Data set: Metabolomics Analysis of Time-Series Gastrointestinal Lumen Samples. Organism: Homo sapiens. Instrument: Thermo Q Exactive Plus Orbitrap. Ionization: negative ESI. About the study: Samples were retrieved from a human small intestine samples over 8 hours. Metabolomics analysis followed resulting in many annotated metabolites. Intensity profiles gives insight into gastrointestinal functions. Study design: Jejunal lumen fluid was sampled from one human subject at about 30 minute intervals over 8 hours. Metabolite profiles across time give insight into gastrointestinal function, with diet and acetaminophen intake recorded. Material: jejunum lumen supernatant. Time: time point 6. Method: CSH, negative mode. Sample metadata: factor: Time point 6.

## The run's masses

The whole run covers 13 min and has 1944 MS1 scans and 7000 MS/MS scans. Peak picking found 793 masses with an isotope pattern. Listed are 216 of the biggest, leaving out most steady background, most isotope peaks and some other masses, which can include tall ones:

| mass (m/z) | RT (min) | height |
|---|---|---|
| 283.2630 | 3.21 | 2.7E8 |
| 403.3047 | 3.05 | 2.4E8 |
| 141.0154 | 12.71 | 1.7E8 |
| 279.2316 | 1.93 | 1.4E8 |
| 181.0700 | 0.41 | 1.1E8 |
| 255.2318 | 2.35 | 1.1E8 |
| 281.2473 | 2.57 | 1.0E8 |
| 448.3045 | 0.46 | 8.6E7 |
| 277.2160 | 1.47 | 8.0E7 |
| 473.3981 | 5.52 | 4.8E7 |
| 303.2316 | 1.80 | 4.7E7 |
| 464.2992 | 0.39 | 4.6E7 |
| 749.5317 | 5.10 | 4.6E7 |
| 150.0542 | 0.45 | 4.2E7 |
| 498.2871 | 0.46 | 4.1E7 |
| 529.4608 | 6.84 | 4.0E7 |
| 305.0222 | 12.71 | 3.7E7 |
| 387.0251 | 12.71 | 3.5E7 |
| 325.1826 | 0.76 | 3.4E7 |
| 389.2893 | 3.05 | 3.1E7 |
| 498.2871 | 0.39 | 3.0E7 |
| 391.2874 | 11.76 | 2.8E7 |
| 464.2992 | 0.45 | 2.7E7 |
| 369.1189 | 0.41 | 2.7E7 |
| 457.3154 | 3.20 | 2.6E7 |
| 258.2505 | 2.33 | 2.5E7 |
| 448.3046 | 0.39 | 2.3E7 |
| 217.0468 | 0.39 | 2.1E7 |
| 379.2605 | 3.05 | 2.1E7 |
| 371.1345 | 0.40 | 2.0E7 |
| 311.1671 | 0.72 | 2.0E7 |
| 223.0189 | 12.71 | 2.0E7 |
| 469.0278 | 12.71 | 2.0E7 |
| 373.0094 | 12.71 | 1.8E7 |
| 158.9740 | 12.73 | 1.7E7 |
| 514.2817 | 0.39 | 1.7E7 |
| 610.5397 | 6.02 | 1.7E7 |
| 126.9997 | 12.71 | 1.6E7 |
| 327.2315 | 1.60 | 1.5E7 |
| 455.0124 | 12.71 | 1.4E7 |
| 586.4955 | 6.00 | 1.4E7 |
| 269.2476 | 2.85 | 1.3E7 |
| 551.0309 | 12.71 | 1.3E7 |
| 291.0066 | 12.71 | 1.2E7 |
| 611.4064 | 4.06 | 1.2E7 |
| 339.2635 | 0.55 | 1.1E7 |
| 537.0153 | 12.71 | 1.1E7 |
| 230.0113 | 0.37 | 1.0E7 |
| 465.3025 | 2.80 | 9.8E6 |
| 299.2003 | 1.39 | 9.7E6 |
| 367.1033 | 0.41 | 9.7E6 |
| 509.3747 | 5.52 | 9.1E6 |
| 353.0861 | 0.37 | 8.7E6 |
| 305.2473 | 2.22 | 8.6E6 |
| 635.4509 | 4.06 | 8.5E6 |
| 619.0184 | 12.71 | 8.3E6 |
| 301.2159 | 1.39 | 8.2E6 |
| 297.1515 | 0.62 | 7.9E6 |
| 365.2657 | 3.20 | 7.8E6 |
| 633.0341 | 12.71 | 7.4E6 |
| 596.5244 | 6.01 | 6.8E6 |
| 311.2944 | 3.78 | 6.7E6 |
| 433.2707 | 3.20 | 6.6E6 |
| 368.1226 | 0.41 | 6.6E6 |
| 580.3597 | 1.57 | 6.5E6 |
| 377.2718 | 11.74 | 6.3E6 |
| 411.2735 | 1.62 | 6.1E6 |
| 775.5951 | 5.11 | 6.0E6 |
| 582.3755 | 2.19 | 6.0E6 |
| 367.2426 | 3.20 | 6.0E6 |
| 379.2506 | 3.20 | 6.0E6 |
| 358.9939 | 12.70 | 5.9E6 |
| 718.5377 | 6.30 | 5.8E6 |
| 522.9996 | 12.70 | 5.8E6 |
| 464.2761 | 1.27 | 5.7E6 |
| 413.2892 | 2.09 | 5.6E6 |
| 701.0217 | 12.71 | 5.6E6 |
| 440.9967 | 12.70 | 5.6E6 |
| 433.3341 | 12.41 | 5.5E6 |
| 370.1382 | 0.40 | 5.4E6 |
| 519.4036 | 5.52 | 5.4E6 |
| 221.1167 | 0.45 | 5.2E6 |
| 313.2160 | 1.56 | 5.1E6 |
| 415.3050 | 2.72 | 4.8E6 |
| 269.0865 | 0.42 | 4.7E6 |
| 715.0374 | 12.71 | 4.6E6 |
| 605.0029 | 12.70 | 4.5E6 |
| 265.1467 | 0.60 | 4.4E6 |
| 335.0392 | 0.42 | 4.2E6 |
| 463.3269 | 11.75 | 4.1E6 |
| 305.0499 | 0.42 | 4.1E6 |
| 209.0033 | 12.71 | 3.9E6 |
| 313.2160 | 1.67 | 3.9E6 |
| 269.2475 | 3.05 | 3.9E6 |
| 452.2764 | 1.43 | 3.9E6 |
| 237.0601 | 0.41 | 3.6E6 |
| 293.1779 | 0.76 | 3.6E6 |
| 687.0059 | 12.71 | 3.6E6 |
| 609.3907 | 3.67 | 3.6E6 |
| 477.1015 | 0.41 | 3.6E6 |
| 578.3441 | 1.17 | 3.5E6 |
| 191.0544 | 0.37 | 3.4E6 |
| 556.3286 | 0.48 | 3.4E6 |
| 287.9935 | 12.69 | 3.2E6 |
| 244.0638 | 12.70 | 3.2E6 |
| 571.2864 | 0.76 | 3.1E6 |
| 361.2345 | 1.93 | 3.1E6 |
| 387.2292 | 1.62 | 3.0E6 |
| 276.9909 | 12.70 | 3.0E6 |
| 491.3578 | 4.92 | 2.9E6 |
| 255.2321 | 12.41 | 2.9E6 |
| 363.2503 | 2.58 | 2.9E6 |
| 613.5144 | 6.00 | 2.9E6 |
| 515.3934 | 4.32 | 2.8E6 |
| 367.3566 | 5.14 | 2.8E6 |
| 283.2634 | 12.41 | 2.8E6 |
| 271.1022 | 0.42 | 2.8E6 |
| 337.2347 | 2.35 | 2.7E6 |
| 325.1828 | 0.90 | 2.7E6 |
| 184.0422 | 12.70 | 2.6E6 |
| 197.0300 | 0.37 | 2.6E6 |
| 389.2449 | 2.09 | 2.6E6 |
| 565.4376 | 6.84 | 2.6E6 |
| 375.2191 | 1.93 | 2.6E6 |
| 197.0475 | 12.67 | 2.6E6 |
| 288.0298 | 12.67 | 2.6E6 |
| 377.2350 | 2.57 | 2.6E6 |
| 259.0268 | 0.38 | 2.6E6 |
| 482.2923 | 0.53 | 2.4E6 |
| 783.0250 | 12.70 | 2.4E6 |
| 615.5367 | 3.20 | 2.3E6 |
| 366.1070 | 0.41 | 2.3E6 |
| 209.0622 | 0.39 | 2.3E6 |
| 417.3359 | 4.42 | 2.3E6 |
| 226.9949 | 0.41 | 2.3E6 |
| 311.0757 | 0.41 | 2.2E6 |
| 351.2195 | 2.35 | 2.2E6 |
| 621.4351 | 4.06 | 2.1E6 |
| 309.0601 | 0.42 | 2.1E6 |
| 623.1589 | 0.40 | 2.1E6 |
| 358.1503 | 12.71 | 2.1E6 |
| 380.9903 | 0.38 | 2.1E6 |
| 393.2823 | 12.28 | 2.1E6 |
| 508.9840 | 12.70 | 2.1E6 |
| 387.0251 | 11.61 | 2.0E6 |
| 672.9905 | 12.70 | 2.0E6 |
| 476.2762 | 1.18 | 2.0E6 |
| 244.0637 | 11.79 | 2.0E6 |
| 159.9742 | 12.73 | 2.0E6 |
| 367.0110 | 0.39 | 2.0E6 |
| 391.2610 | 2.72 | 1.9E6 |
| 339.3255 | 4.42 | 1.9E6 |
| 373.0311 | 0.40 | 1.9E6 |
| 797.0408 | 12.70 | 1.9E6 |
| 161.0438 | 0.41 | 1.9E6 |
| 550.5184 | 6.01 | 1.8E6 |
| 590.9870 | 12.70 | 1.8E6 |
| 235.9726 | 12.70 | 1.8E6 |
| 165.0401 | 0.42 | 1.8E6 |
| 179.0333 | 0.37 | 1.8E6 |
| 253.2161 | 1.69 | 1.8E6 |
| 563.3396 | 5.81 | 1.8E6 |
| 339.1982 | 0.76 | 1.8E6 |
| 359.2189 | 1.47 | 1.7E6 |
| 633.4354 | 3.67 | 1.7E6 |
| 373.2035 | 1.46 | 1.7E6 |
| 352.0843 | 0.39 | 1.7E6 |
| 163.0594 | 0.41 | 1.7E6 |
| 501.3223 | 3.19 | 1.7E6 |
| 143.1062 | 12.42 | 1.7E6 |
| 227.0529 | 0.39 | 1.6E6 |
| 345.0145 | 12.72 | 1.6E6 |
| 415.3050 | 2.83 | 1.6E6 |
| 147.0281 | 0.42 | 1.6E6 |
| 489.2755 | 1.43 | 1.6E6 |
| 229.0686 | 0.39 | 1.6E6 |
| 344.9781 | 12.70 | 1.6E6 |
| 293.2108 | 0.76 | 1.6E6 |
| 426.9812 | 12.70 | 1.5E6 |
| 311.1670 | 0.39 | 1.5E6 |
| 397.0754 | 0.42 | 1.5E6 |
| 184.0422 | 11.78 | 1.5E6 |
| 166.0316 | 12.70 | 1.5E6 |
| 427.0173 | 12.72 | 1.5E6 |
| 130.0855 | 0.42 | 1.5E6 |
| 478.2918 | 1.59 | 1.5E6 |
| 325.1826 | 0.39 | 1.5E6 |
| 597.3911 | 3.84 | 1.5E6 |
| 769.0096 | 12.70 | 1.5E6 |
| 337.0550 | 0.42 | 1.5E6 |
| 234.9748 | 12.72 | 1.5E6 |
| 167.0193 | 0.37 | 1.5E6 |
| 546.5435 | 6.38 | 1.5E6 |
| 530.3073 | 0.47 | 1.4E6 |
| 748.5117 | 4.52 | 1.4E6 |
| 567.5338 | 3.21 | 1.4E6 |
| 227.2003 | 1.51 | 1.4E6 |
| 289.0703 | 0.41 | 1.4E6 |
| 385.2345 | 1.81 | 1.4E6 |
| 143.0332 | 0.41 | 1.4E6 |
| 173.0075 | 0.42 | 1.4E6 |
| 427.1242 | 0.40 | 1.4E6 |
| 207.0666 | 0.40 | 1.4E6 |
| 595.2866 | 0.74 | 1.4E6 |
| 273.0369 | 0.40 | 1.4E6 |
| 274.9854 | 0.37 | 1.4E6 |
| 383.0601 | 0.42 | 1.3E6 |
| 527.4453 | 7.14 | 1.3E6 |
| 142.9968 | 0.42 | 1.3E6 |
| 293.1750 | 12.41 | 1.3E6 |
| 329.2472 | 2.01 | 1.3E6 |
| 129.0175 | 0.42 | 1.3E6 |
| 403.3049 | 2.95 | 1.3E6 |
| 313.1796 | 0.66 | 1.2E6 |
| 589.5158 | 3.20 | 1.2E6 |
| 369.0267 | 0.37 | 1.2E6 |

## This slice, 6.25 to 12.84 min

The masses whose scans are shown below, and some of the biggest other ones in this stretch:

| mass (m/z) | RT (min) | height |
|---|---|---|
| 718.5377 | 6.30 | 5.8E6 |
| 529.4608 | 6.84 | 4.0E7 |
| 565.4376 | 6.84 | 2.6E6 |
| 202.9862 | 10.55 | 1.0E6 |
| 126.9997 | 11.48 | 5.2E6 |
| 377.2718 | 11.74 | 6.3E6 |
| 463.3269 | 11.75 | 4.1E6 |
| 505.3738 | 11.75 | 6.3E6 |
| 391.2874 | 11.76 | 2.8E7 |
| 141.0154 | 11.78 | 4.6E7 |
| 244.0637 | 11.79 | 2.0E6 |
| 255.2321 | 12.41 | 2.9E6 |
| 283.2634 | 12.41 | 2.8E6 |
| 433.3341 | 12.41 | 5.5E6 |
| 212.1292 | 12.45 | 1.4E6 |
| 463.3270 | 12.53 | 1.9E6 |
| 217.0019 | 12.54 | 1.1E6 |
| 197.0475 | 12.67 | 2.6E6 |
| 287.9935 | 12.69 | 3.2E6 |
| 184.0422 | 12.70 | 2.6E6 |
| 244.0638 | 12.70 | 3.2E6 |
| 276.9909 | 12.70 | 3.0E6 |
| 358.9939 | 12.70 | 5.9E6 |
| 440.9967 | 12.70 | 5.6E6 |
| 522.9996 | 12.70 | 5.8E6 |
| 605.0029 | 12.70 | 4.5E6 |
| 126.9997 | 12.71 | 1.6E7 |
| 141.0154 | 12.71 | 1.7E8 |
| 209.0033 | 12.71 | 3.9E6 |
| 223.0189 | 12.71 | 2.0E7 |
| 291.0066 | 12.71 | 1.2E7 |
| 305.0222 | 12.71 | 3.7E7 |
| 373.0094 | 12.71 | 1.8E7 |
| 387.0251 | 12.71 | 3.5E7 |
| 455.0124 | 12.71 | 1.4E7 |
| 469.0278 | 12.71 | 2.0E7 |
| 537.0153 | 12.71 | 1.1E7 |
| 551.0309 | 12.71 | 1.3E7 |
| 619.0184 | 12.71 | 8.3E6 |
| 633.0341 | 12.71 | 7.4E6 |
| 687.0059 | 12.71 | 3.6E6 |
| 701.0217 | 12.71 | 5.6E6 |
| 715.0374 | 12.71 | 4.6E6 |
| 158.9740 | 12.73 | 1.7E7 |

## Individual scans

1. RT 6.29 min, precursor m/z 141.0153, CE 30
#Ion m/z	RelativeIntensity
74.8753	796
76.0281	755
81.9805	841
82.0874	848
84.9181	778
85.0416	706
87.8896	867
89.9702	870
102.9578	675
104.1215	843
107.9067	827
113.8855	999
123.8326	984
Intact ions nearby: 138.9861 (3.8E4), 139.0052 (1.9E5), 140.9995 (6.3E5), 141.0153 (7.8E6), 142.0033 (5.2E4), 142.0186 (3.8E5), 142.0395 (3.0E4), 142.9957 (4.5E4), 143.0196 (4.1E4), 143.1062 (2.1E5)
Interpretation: Reads as inorganic or metal-containing ion. (p = 0.65)

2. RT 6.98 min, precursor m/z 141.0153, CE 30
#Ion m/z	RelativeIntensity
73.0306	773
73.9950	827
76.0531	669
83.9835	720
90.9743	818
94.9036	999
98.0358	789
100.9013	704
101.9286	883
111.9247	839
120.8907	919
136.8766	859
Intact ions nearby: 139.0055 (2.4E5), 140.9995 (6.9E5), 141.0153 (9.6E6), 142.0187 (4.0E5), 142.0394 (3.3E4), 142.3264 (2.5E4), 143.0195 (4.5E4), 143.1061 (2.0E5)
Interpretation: Reads as inorganic or metal-containing ion. (p = 0.65)

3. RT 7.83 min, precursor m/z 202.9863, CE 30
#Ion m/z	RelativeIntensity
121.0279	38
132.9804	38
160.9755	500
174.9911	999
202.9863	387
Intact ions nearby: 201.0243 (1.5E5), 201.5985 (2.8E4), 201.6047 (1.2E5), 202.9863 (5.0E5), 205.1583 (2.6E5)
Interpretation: Mass differences fit CO to 174.9911, C2H2O to 160.9755. Tentative formulas, best first: C3H9O6P2- 0.12.

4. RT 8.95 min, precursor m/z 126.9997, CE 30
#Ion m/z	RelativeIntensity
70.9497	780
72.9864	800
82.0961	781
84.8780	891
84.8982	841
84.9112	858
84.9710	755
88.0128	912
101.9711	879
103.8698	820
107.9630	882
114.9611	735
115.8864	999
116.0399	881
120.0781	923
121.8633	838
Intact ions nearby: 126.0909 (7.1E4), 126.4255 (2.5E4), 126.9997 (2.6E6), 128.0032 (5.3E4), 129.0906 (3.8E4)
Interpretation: Reads as inorganic or metal-containing ion. (p = 0.65)

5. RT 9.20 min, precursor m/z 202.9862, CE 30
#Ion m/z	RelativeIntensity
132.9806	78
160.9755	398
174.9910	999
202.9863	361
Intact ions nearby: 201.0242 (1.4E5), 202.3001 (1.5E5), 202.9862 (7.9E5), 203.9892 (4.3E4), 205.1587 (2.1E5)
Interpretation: Mass differences fit CO to 174.9910, C2H2O to 160.9755. Tentative formulas, best first: C5H4N2O5P- 0.38; C3H9O6P2- 0.21.

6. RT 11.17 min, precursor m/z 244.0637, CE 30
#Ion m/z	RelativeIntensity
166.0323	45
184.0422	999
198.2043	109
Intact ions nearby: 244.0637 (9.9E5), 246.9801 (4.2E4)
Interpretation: Tentative composition C10H14NO4S-. This scan alone may not settle the call. (p = 0.81).
Peak formulas, by exact mass:
- 184.0422 C8H10NO2S-
- 166.0323 C8H8NOS-

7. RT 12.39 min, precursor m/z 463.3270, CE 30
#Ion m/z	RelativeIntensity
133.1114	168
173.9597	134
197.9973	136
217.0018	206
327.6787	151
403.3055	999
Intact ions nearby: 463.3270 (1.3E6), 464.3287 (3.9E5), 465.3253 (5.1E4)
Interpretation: Tentative composition C24H47O8-. This scan alone may not settle the call. (p = 0.86).
Possible structures for C22H44O6 [M+CH3COO]- (probability):
- 2-hexadecoxy-6-(hydroxymethyl)oxane-3,4,5-triol, CCCCCCCCCCCCCCCCOC1OC(CO)C(O)C(O)C1O 0.22
- not listed 0.78
Peak formulas, by exact mass:
- 403.3055 C22H43O6-

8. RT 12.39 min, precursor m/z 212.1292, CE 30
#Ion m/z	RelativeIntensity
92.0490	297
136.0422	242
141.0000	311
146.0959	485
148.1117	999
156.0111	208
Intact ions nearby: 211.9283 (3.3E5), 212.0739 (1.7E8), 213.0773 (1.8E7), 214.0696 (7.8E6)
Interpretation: No confident match or formula. The spectrum may be mixed.

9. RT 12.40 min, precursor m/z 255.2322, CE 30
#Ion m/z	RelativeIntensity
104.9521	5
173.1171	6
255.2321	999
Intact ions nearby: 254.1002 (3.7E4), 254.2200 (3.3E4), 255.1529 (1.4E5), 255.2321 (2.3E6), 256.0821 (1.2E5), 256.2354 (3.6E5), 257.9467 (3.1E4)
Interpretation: Tentative composition C16H31O2-.

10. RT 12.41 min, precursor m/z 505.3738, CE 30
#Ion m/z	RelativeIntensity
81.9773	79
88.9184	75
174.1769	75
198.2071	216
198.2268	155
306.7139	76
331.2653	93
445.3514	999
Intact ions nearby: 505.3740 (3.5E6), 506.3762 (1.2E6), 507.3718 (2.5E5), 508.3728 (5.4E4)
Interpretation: Tentative composition C27H53O8-. This scan alone may not settle the call. (p = 0.85).
Peak formulas, by exact mass:
- 445.3514 C25H49O6-

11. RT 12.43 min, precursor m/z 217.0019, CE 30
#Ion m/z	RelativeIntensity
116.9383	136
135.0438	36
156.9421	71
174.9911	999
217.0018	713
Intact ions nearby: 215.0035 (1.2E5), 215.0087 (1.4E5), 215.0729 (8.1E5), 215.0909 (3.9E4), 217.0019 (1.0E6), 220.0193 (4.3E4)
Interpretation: Mass differences fit C2H2O to 174.9911. Tentative formulas, best first: C7H6ClN2O4- 0.11.

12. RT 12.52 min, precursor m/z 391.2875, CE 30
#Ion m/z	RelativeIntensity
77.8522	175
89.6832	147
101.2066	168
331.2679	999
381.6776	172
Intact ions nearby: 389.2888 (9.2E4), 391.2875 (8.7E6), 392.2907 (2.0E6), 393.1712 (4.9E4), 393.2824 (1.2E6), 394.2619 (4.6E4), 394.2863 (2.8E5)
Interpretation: Tentative composition C21H43O4S-. This scan alone may not settle the call.

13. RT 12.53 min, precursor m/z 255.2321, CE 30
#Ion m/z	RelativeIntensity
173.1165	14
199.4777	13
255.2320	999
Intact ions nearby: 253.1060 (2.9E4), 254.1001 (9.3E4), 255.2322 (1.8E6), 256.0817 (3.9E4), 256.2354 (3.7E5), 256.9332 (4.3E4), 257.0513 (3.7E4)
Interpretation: Tentative composition C16H31O2-. This scan alone may not settle the call.

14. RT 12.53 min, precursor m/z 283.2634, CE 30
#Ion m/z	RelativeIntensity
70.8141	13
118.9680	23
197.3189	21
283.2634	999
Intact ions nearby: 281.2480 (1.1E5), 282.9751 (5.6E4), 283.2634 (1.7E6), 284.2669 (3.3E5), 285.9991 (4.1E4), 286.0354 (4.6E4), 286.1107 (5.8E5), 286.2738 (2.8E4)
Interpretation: The ion is C18H35O2-. This scan alone may not settle the call.

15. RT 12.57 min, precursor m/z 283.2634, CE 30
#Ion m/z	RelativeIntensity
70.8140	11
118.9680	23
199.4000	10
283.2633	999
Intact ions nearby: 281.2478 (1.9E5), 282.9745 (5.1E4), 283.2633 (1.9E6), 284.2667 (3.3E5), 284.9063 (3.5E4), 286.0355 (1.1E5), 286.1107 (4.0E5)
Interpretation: The ion is C18H35O2-. This scan alone may not settle the call.

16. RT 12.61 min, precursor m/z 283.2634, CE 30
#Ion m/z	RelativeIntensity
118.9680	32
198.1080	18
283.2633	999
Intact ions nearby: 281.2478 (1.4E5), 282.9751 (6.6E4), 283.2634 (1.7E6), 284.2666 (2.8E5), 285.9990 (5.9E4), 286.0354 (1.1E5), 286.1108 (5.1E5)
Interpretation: The ion is C18H35O2-. This scan alone may not settle the call.

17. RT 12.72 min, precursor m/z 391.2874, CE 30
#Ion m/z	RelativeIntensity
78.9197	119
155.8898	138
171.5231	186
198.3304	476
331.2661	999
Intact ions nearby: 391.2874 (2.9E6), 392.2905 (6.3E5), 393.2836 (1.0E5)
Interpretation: Tentative composition C21H43O4S-. This scan alone may not settle the call. (p = 0.75).
Possible structures for C21H44O4S [M-H]- (probability):
- 3-octadecylsulfonylpropane-1,2-diol, CCCCCCCCCCCCCCCCCCS(=O)(=O)CC(O)CO 0.14
- not listed 0.86
Peak formulas, by exact mass:
- 331.2661 C19H39O2S-

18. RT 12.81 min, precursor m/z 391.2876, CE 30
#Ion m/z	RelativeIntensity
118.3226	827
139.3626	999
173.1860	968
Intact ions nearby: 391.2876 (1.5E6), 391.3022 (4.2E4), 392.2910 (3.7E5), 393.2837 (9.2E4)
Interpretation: Tentative composition C21H43O4S-. This scan alone may not settle the call. Some main peaks are unassigned, so the spectrum may be mixed.

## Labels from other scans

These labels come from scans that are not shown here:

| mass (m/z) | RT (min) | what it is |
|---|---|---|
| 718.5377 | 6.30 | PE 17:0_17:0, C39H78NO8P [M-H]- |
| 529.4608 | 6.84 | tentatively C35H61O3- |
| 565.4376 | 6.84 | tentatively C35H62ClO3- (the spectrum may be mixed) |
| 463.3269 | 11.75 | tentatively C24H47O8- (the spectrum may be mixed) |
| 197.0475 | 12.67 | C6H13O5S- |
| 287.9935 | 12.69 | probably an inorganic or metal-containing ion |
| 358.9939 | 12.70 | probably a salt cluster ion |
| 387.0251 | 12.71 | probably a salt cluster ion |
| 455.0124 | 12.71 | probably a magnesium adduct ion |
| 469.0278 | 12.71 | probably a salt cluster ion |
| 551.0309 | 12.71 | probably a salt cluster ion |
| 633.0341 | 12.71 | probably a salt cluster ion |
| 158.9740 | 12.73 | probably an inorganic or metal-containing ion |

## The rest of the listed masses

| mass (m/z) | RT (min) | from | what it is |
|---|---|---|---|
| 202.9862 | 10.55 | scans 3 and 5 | no label |
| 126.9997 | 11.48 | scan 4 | probably an inorganic or metal-containing ion |
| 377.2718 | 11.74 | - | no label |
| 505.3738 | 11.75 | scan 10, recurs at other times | tentatively C27H53O8- (perhaps background, or a peak's tail) |
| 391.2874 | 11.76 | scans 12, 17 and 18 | tentatively C21H43O4S- |
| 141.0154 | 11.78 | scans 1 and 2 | probably an inorganic or metal-containing ion |
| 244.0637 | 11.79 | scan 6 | tentatively C10H14NO4S- |
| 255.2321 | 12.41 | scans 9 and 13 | tentatively C16H31O2- |
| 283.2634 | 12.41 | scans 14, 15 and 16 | probably C18H35O2- |
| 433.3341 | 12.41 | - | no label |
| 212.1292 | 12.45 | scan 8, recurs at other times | no label (perhaps background, or a peak's tail) |
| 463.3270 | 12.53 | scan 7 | tentatively C24H47O8- |
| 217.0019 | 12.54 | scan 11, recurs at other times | no label (perhaps background, or a peak's tail) |
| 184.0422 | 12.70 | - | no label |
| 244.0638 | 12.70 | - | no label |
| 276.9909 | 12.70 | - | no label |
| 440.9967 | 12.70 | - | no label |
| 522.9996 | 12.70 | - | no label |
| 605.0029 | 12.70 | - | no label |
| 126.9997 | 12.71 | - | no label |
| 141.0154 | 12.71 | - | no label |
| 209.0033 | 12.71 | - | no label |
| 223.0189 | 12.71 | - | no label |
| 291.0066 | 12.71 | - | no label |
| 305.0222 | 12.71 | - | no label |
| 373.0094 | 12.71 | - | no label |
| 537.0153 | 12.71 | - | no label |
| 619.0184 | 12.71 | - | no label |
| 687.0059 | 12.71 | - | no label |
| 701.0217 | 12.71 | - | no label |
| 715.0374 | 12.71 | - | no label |